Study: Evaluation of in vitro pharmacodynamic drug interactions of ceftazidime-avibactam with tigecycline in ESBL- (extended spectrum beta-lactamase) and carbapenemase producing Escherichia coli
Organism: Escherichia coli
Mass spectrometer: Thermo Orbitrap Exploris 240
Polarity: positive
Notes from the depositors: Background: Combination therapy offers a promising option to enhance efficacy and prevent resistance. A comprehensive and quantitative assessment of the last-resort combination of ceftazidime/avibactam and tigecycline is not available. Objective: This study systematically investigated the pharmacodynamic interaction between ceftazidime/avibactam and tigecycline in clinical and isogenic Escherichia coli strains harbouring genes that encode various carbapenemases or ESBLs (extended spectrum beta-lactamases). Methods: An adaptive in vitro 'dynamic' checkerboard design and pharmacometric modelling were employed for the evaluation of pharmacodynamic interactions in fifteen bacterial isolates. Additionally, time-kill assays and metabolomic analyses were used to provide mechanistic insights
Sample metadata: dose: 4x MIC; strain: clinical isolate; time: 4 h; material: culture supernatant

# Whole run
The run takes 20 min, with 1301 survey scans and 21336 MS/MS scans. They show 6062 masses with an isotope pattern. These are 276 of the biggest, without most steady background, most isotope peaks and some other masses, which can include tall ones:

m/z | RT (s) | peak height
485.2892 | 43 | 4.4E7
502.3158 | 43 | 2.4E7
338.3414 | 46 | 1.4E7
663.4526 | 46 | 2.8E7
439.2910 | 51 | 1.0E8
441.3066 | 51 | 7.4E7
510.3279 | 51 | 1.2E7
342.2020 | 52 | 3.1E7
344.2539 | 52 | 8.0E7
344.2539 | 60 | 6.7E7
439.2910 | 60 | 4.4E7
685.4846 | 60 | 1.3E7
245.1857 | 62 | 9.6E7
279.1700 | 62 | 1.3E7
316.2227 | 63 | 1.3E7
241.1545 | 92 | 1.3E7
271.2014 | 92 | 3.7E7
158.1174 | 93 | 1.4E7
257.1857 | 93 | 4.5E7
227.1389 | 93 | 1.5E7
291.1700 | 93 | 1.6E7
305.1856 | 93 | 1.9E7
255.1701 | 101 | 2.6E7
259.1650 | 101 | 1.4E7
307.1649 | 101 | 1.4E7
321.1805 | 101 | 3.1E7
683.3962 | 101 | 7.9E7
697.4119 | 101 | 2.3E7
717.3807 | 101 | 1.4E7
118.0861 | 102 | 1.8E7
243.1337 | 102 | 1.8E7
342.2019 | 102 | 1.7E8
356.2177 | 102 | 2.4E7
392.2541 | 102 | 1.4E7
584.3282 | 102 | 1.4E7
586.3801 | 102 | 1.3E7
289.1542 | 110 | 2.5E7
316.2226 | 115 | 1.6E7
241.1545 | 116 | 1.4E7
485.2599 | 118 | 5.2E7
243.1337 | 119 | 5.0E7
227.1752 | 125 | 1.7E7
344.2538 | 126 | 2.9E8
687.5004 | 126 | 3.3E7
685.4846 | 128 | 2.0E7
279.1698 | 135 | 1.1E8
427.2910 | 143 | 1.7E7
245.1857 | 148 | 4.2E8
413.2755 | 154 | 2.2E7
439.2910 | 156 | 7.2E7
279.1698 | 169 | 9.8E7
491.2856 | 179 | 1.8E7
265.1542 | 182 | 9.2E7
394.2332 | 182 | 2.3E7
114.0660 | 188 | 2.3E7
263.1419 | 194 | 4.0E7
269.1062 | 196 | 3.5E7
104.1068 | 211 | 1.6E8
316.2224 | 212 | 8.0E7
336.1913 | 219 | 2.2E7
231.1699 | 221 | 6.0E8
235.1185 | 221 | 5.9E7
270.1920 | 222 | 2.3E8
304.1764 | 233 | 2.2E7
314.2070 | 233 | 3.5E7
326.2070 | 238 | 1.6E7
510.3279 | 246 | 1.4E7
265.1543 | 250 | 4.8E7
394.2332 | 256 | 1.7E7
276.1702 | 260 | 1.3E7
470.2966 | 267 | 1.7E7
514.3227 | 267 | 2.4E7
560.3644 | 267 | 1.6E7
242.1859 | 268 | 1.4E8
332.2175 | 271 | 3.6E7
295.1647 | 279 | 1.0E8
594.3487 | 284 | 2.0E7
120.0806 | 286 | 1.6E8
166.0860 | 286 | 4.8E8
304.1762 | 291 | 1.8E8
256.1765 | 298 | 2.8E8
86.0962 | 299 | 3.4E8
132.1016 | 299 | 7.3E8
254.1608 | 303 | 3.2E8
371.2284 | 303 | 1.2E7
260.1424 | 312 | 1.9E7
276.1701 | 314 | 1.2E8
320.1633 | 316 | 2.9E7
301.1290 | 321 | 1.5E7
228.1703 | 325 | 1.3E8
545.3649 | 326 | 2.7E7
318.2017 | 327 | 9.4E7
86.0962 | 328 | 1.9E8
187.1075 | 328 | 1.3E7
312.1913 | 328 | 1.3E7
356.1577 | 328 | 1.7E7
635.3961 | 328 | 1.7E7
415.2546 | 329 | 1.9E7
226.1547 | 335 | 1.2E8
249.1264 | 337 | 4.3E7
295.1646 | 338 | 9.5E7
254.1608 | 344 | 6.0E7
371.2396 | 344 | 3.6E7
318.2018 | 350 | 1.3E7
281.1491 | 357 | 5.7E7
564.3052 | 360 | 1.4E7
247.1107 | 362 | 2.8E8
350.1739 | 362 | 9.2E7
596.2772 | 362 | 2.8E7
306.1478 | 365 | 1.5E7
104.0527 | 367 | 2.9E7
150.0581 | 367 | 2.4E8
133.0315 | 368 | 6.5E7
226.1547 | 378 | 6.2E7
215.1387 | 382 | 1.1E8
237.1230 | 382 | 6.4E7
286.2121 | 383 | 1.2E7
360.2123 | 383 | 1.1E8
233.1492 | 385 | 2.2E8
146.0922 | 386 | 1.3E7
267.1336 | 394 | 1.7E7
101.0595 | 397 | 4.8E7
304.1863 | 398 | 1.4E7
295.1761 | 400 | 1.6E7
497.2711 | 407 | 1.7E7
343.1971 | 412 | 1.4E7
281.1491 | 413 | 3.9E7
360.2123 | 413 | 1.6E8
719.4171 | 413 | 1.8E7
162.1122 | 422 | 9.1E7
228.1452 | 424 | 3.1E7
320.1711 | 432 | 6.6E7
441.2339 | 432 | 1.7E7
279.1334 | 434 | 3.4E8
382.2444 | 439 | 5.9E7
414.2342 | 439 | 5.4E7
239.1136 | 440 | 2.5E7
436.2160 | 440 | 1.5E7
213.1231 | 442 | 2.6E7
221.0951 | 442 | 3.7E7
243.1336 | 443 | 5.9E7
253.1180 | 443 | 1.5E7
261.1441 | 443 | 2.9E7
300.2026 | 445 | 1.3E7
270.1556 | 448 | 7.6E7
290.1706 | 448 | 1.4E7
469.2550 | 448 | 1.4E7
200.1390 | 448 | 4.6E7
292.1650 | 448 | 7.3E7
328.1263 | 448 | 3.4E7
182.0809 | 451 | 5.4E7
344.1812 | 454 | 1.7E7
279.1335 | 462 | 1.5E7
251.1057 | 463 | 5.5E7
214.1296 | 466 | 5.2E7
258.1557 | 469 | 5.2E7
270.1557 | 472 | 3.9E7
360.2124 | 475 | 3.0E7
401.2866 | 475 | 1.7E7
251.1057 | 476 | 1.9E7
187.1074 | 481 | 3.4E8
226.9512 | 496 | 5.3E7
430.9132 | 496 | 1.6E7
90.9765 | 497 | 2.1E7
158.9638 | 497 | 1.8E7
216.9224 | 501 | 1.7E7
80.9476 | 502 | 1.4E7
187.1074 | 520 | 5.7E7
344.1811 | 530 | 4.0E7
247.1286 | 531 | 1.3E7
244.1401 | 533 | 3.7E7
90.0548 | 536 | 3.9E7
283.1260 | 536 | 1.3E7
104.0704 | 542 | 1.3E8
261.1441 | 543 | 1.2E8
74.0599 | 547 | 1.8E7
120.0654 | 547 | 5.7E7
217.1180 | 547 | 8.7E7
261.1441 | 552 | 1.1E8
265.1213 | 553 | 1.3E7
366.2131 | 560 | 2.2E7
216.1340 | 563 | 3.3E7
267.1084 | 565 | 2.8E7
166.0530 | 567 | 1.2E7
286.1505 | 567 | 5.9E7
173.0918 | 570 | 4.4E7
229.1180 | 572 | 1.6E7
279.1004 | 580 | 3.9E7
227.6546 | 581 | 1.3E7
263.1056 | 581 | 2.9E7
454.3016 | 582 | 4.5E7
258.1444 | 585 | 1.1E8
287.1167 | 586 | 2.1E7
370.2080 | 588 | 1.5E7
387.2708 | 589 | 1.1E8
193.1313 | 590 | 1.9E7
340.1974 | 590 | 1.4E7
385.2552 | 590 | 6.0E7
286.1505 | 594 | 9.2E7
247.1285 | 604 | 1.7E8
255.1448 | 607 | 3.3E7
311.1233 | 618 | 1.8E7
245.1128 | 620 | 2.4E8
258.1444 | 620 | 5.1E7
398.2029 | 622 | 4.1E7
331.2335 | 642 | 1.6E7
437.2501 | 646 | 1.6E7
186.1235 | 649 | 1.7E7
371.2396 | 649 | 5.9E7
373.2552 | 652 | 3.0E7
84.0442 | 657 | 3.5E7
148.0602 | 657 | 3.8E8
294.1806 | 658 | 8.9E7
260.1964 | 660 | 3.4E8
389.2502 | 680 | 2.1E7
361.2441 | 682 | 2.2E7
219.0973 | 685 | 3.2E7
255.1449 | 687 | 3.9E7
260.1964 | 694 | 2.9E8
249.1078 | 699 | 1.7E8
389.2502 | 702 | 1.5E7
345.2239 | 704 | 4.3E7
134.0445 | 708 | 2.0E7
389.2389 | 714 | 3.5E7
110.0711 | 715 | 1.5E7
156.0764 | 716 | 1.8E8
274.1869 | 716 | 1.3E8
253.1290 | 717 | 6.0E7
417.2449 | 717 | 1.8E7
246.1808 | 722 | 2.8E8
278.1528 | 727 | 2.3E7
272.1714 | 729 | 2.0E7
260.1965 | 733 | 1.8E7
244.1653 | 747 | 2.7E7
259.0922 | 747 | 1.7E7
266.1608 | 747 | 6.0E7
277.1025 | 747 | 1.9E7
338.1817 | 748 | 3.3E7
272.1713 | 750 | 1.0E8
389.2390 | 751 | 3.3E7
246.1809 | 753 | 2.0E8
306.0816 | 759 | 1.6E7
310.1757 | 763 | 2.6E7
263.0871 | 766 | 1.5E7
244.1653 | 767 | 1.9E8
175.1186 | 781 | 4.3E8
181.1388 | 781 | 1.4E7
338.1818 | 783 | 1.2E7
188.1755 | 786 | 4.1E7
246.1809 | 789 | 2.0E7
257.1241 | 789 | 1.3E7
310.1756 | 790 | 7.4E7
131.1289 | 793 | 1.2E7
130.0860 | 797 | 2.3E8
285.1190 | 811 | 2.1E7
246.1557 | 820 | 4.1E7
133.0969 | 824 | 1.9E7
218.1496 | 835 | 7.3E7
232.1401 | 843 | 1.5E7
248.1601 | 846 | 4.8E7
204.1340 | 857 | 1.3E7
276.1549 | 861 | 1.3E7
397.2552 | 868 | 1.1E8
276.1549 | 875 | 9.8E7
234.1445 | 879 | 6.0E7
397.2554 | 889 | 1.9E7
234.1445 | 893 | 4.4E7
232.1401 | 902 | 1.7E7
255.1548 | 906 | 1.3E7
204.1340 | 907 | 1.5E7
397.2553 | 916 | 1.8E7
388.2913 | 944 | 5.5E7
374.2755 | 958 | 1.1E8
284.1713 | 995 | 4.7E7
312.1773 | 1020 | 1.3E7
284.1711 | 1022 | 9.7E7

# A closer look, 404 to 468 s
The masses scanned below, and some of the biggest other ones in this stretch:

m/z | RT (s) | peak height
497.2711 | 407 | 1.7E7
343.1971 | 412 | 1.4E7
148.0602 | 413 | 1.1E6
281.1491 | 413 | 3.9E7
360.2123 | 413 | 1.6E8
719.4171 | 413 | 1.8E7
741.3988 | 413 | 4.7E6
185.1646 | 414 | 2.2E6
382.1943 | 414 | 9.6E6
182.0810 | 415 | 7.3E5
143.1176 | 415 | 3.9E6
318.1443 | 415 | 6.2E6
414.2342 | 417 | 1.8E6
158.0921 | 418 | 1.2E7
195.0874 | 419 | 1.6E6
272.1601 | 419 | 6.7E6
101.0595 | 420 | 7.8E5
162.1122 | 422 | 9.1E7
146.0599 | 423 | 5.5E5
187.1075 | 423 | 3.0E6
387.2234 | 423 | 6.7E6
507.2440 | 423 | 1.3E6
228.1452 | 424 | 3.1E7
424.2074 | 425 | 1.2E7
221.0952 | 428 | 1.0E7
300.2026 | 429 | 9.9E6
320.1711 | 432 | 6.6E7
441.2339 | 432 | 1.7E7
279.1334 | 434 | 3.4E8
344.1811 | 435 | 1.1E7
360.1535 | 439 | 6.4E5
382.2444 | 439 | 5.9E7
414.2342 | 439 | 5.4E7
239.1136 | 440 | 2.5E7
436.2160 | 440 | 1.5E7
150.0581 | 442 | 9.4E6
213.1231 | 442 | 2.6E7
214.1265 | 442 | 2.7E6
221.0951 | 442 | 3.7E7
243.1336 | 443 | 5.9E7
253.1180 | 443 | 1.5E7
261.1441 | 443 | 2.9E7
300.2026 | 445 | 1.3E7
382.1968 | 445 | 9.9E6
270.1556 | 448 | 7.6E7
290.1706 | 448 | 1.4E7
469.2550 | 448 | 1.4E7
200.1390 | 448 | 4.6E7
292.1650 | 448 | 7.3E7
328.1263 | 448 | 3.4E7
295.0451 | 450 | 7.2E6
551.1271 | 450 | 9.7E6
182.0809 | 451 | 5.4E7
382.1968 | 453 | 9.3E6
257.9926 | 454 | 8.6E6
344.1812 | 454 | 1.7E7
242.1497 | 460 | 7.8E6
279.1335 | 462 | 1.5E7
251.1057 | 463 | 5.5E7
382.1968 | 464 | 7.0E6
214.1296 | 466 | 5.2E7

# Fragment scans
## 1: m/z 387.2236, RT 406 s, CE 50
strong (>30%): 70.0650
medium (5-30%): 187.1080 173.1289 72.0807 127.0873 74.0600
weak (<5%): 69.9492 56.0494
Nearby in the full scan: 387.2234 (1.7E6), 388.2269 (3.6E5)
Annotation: Fragments: 187.1080 C8H15N2O3+, 173.1289 C8H17N2O2+, 70.0650 C4H8N+. Likely formula C17H30N4O6 ([M+H]+, ion C17H31N4O6+).
Candidates for C17H30N4O6 [M+H]+, with the chance of each: 0.18 CC(NC(=O)C1CCCN1C(=O)C(NC(=O)C(N)C(C)O)C(C)C)C(=O)O (in silico) | 0.06 CC(C)C(NC(=O)C(N)C(C)O)C(=O)N1CCCC1C(=O)N(C)CC(=O)O | 0.76 not listed

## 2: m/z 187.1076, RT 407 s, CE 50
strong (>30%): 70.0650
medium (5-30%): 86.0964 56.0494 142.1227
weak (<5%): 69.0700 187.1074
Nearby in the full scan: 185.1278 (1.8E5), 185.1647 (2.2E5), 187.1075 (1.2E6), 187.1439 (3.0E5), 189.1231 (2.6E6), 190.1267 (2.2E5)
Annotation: Fragments: 86.0964 C5H12N+, 70.0650 C4H8N+, 56.0494 C3H6N+. Level 3: related to the [M+H]+ ion of H-Pro-Val-OH, CC(C)C(NC(=O)C1CCCN1)C(=O)O, with -C2H4 (-28.0313 Da). So [M+H]+ of C8H14N2O3. The link is tentative.

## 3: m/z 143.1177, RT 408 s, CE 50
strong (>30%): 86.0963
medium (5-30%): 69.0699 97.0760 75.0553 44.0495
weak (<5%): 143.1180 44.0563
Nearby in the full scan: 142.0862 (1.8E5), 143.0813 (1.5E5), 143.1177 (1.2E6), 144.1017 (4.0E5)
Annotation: Fragments: 97.0760 C5H9N2+, 86.0963 C5H12N+, 75.0553 C2H7N2O+, 69.0699 C5H9+, 44.0495 C2H6N+. Ion formula C7H15N2O+; adduct and structure open. Class: Carboxylic acids and derivatives.

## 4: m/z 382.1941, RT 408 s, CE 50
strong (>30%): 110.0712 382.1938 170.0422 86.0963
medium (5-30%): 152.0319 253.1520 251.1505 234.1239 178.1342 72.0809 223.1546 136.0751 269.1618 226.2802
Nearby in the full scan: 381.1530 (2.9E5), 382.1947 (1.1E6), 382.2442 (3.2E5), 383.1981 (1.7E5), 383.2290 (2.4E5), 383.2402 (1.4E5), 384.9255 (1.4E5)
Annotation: Assigned product ions: 170.0422 C5H9NNaO4+, 110.0712 C5H8N3+, 86.0963 C5H12N+. Likely formula C16H29N3O6 ([M+Na]+, ion C16H29N3NaO6+).
Candidates for C16H29N3O6 [M+Na]+, with the chance of each: 0.14 Ile-Val-Glu, CCC(C)C(N)C(=O)NC(C(=O)NC(CCC(=O)O)C(=O)O)C(C)C | 0.09 Leu-Val-Glu, CC(C)CC(N)C(=O)NC(C(=O)NC(CCC(=O)O)C(=O)O)C(C)C | 0.77 not listed

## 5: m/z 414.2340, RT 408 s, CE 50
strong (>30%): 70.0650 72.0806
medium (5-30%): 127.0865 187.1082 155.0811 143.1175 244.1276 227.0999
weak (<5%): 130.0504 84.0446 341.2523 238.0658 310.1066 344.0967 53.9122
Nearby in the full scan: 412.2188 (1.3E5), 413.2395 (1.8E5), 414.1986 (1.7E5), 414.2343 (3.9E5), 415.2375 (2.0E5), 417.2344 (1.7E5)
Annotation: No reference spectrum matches. No confident formula. Small ions: 155.0811 C7H11N2O2+, 143.1175 C7H15N2O+, 127.0865 C6H11N2O+, 72.0806 C4H10N+, 70.0650 C4H8N+. Often a marker: 70.0650 (proline immonium); isomers are possible.

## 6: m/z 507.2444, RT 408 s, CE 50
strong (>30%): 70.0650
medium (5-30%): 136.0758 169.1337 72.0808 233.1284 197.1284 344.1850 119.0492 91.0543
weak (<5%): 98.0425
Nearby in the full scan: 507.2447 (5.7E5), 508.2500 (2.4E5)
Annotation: Assigned product ions: 169.1337 C9H17N2O+, 136.0758 C8H10NO+, 70.0650 C4H8N+. Likely formula C24H34N4O8 ([M+H]+, ion C24H35N4O8+). Class: Polypeptides.
Candidates for C24H34N4O8 [M+H]+, with the chance of each: 0.21 CC(C)C(NC(=O)C1CCCN1C(=O)C(N)Cc1ccc(O)cc1)C(=O)NC(CCC(=O)O)C(=O)O (in silico) | 0.79 not listed

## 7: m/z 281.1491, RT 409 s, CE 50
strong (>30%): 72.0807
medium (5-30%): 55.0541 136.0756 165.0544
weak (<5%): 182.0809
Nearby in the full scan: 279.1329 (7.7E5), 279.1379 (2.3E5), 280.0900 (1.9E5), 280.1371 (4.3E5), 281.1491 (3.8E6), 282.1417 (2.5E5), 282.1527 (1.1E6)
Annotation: Characteristic ions: 136.0756 tyrosine immonium, 72.0807 valine immonium. [M+H]+ of Val-Tyr (C14H20N2O4); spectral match. CC(C)C(N)C(=O)NC(Cc1ccc(O)cc1)C(=O)O. (Carboxylic acids and derivatives)

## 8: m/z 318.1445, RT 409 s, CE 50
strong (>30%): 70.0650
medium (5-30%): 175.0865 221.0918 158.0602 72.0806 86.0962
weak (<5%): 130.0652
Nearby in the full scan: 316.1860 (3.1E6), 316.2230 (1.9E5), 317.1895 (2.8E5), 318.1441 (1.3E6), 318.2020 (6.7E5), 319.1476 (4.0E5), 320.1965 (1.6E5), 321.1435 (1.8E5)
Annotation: Assigned product ions: 175.0865 C10H11N2O+, 70.0650 C4H8N+. Likely formula C16H19N3O4 ([M+H]+, ion C16H20N3O4+). Class: Carboxylic acids and derivatives.
Candidates for C16H19N3O4 [M+H]+, with the chance of each: 0.20 O=C(O)C(CC1C(=O)Nc2ccccc21)NC(=O)C1CCCN1 (in silico) | 0.80 not listed

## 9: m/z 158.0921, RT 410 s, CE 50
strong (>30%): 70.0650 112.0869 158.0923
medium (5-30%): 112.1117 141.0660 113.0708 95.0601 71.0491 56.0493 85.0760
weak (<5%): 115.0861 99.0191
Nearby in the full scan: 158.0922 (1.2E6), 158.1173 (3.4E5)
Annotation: Assigned ions: 141.0660 C6H9N2O2+, 112.0869 C5H10N3+, 70.0650 C4H8N+. Likely formula C6H11N3O2 ([M+H]+, ion C6H12N3O2+). Class: Carboxylic acids and derivatives.
Candidates for C6H11N3O2 [M+H]+, with the chance of each: 0.18 2-amino-5-(cyanoamino)pentanoic acid, N#CNCCCC(N)C(=O)O | 0.18 NC1=NCCCC(C(=O)O)N1 | 0.04 2-amino-2-(propyliminomethylimino)acetic acid, CCCN=CN=C(N)C(=O)O | 0.60 not listed

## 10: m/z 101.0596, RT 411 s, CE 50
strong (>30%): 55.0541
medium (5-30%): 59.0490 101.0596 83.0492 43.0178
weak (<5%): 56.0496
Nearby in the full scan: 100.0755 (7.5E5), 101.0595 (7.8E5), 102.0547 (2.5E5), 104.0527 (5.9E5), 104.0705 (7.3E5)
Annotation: Peaks explained: 83.0492 C5H7O+, 59.0490 C3H7O+, 55.0541 C4H7+. Likely formula C5H8O2 ([M+H]+, ion C5H9O2+).
Candidates for C5H8O2 [M+H]+, with the chance of each: 0.44 5-valerolactone, O=C1CCCCO1 | 0.05 Gamma-Valerolactone, CC1CCC(=O)O1 | 0.51 not listed

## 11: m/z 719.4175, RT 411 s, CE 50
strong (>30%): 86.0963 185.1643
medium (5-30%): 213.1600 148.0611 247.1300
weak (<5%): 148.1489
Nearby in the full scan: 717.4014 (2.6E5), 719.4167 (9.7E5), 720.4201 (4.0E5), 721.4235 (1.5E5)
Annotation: Assigned product ions: 247.1300 C11H15N6O+, 213.1600 C11H21N2O2+, 185.1643 C10H21N2O+, 86.0963 C5H12N+. Ion formula C32H59N6O12+; adduct and structure open.
Candidates for C16H29N3O6 [2M+H]+, with the chance of each: 0.13 Leu-Val-Glu, CC(C)CC(N)C(=O)NC(C(=O)NC(CCC(=O)O)C(=O)O)C(C)C | 0.05 Ile-Val-Glu, CCC(C)C(N)C(=O)NC(C(=O)NC(CCC(=O)O)C(=O)O)C(C)C | 0.82 not listed

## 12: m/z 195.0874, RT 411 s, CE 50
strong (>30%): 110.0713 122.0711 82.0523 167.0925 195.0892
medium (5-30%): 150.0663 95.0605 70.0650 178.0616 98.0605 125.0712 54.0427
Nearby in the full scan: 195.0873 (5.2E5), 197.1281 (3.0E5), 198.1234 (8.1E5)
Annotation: Assigned ions: 167.0925 C7H11N4O+, 150.0663 C7H8N3O+, 122.0711 C6H8N3+, 110.0713 C5H8N3+. Ion formula C8H11N4O2+; adduct and structure open. Class: Carboxylic acids and derivatives. Possibly formed in the source.

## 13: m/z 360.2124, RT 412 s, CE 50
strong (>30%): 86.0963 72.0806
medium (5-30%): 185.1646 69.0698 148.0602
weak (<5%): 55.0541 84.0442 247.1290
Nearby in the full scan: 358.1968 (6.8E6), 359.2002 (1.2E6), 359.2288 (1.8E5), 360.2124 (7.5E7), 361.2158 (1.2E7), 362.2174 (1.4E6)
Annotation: Appears at about the same time as scan 4, and together they fit one molecule, C16H29N3O6, as [M+Na]+ there and [M+H]+ here. Tentatively Ile-Val-Glu, CCC(C)C(N)C(=O)NC(C(=O)NC(CCC(=O)O)C(=O)O)C(C)C or a related isomer (C16H29N3O6, [M+H]+). Class: Polypeptides.
Candidates for C16H29N3O6 [M+H]+, with the chance of each: 0.42 Ile-Val-Glu, CCC(C)C(N)C(=O)NC(C(=O)NC(CCC(=O)O)C(=O)O)C(C)C | 0.06 Leu-Val-Glu, CC(C)CC(N)C(=O)NC(C(=O)NC(CCC(=O)O)C(=O)O)C(C)C | 0.04 Val-Ile-Glu, CCC(C)C(NC(=O)C(N)C(C)C)C(=O)NC(CCC(=O)O)C(=O)O | 0.48 not listed

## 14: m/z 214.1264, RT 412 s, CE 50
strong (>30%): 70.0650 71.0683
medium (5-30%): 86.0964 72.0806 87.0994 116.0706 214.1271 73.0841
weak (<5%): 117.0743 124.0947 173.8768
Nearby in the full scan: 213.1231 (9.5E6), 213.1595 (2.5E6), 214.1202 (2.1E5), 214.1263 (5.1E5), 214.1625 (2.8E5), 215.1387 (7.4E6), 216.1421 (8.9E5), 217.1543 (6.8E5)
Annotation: Tentatively Pro-Pro, O=C(O)C1CCCN1C(=O)C1CCCN1 or a related isomer (C10H16N2O3, [M+H]+). Class: Carboxylic acids and derivatives. What was isolated is the M+1 isotope of that ion.

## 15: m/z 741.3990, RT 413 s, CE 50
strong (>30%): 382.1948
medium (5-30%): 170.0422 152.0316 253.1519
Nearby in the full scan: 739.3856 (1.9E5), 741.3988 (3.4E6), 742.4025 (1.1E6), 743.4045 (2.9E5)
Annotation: Elutes with scan 13, and together they fit one molecule, C16H29N3O6, as [M+H]+ there and [2M+Na]+ here. That would make the ion C32H58N6NaO12+.

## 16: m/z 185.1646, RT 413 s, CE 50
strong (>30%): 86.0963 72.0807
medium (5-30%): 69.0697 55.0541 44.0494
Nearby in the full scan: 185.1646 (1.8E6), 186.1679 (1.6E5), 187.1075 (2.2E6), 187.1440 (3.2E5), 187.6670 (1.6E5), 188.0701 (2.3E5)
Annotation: Elutes with scan 13, which has this ion among its fragments, so it may be a piece formed before the scan. Going by this scan only: Ion formula C10H21N2O+; adduct and structure open. Class: Carboxylic acids and derivatives.

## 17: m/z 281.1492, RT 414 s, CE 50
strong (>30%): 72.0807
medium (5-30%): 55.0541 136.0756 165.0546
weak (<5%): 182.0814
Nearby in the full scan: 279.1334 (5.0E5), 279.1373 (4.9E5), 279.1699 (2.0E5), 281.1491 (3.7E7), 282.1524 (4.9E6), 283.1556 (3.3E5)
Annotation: Fragments: 182.0814 C9H12NO3+, 165.0546 C9H9O3+, 136.0756 C8H10NO+, 72.0807 C4H10N+, 55.0541 C4H7+. C14H20N2O4, seen as [M+H]+. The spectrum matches Val-Tyr, CC(C)C(N)C(=O)NC(Cc1ccc(O)cc1)C(=O)O (MSI level 2). Compound class: Carboxylic acids and derivatives.

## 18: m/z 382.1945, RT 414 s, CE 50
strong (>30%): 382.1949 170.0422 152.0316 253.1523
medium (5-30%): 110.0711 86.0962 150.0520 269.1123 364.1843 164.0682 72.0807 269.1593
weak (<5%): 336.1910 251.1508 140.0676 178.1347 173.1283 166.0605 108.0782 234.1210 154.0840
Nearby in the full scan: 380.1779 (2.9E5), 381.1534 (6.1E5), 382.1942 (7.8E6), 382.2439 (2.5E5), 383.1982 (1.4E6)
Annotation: Appears at about the same time as scan 13, and the two masses fit one molecule, C16H29N3O6, as [M+H]+ there and [M+Na]+ here. So this ion is probably C16H29N3NaO6+.

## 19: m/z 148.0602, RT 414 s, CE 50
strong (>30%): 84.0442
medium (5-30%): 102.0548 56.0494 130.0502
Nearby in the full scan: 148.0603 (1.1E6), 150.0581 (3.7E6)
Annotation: Peaks explained: 102.0548 C4H8NO2+, 84.0442 C4H6NO+. glutamic acid, NC(CCC(=O)O)C(=O)O; C5H9NO4, [M+H]+. No standard was run. Class: Carboxylic acids and derivatives.
Candidates for C5H9NO4 [M+H]+, with the chance of each: 0.93 glutamic acid, NC(CCC(=O)O)C(=O)O | 0.07 not listed

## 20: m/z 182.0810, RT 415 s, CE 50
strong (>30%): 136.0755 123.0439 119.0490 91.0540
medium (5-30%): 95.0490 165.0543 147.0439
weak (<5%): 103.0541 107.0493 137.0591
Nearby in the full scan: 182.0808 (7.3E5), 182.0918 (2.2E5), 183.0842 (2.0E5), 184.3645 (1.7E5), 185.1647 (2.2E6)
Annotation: Neutral losses: CH2O2 (formic acid (or H2O + CO)) to 136.0755. Marker ions: 136.0755 tyrosine immonium, 91.0540 benzyl/tropylium. Tyrosine, C9H11NO3, [M+H]+, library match (level 2). SMILES NC(Cc1ccc(O)cc1)C(=O)O. Belongs to Organic acids and derivatives > Carboxylic acids and derivatives.

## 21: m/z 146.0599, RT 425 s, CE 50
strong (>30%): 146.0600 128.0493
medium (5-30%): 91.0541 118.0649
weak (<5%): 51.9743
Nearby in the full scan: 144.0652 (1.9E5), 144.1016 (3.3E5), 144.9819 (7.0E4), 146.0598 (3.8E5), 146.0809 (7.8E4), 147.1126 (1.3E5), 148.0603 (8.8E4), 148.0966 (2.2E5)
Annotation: Assigned ions: 128.0493 C9H6N+, 118.0649 C8H8N+, 91.0541 C7H7+. Ion formula C9H8NO+; adduct and structure open. Possibly formed in the source.

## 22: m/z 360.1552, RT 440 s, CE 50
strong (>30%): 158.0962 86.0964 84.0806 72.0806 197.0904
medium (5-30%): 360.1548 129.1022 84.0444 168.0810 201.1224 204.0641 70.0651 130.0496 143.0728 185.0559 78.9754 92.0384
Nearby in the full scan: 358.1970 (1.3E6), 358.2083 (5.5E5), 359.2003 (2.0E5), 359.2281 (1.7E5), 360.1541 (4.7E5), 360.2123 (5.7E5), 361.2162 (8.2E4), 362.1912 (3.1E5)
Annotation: Fragments: 158.0962 C11H12N+, 86.0964 C5H12N+, 84.0806 C5H10N+. Likely formula C18H21N3O5 ([M+H]+, ion C18H22N3O5+). Class: Carboxylic acids and derivatives.
Candidates for C18H21N3O5 [M+H]+, with the chance of each: 0.15 CC1NC(C(=O)NC(CCC(=O)O)C(=O)O)Cc2c1[nH]c1ccccc21 (in silico) | 0.85 not listed

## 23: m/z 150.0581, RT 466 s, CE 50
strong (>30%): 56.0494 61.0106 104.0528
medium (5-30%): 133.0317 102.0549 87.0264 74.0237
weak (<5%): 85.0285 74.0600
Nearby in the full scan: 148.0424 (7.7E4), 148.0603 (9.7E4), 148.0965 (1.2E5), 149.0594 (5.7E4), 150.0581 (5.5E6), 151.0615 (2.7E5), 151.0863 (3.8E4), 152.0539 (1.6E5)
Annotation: Assigned ions: 133.0317 C5H9O2S+, 104.0528 C4H10NS+, 61.0106 C2H5S+, 56.0494 C3H6N+. Neutral formula C5H11NO2S ([M+H]+); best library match Methionine, SMILES CSCCC(N)C(=O)O. (Organic acids and derivatives / Carboxylic acids and derivatives)

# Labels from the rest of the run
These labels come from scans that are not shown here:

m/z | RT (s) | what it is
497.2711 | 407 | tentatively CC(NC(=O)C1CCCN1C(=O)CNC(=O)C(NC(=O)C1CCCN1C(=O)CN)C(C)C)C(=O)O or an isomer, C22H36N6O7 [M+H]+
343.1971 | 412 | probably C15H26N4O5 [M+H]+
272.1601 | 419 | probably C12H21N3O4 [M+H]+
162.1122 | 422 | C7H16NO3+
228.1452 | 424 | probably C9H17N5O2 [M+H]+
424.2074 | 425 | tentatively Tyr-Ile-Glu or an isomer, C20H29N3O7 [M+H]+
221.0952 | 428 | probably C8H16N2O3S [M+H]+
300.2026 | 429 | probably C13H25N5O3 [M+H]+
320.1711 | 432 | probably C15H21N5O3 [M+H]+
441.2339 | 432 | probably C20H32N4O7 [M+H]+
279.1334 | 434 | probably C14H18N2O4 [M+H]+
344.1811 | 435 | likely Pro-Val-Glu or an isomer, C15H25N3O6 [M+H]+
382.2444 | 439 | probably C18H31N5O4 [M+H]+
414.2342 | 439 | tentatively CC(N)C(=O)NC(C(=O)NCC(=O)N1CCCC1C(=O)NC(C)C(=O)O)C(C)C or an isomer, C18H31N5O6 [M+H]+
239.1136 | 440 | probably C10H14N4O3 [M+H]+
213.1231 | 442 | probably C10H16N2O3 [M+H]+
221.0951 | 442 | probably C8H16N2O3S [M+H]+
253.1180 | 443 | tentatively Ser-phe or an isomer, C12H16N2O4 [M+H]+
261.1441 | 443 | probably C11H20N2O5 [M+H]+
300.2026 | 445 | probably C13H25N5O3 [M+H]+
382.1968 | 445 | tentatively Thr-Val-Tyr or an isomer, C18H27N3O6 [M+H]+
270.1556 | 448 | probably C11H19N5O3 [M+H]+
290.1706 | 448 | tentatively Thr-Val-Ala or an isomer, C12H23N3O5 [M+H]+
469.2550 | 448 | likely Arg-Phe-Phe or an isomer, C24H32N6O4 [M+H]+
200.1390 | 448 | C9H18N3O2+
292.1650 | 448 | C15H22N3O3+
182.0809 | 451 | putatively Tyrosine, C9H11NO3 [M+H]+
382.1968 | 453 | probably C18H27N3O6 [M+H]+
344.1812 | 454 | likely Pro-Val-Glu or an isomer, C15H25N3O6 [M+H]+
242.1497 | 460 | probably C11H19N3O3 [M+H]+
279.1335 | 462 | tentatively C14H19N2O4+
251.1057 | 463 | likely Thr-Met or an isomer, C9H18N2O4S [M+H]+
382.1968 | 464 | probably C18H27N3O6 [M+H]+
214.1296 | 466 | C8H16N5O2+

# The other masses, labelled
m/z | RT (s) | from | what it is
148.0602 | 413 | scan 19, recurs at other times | glutamic acid, C5H9NO4 [M+H]+ (perhaps background, or a peak's tail)
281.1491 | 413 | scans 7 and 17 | putatively Val-Tyr, C14H20N2O4 [M+H]+
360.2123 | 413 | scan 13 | tentatively Ile-Val-Glu or an isomer, C16H29N3O6 [M+H]+
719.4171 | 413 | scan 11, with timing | probably [2M+H]+ of the molecule that gives 360.2123 (tentatively Ile-Val-Glu or an isomer)
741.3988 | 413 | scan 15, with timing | probably [2M+Na]+ of the molecule that gives 360.2123 (tentatively Ile-Val-Glu or an isomer)
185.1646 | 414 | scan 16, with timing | C10H21N2O+, probably an in-source fragment of the molecule that gives 360.2123 (tentatively Ile-Val-Glu or an isomer)
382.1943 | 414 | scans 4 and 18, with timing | probably [M+Na]+ of the molecule that gives 360.2123 (tentatively Ile-Val-Glu or an isomer)
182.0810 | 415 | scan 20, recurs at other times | putatively Tyrosine, C9H11NO3 [M+H]+ (perhaps background, or a peak's tail)
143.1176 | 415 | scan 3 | C7H15N2O+
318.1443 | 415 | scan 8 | probably C16H19N3O4 [M+H]+
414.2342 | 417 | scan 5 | unassigned
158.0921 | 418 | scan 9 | probably C6H11N3O2 [M+H]+
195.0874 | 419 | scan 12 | C8H11N4O2+
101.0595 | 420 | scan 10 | probably C5H8O2 [M+H]+
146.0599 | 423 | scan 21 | C9H8NO+
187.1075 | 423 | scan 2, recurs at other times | probably C8H14N2O3 [M+H]+ (perhaps background, or a peak's tail)
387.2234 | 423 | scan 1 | probably C17H30N4O6 [M+H]+
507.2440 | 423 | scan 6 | probably C24H34N4O8 [M+H]+
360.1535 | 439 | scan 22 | probably C18H21N3O5 [M+H]+
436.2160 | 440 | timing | probably [M+Na]+ of the molecule that gives 414.2342 (C18H31N5O6)
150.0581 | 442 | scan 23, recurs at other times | putatively Methionine, C5H11NO2S [M+H]+ (perhaps background, or a peak's tail)
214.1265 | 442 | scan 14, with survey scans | probably an isotope peak of 213.1231
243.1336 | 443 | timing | probably [M+H-H2O]+ of the molecule that gives 261.1441 (C11H20N2O5)
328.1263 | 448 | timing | probably [M+K]+ of the molecule that gives 290.1706 (tentatively Thr-Val-Ala or an isomer)
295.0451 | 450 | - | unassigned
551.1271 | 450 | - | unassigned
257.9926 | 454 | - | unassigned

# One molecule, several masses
- At 413 s, 5 masses probably come from one molecule, tentatively Ile-Val-Glu or an isomer (C16H29N3O6): 360.2123 [M+H]+, 382.1943 [M+Na]+, 719.4171 [2M+H]+, 741.3988 [2M+Na]+ and 185.1646 fragment.
- At 439 s, 2 masses probably come from one molecule, tentatively CC(N)C(=O)NC(C(=O)NCC(=O)N1CCCC1C(=O)NC(C)C(=O)O)C(C)C or an isomer (C18H31N5O6): 414.2342 [M+H]+ and 436.2160 [M+Na]+.
- At 443 s, 2 masses probably come from one molecule, C11H20N2O5: 261.1441 [M+H]+ and 243.1336 [M+H-H2O]+.
- At 448 s, 2 masses probably come from one molecule, tentatively Thr-Val-Ala or an isomer (C12H23N3O5): 290.1706 [M+H]+ and 328.1263 [M+K]+.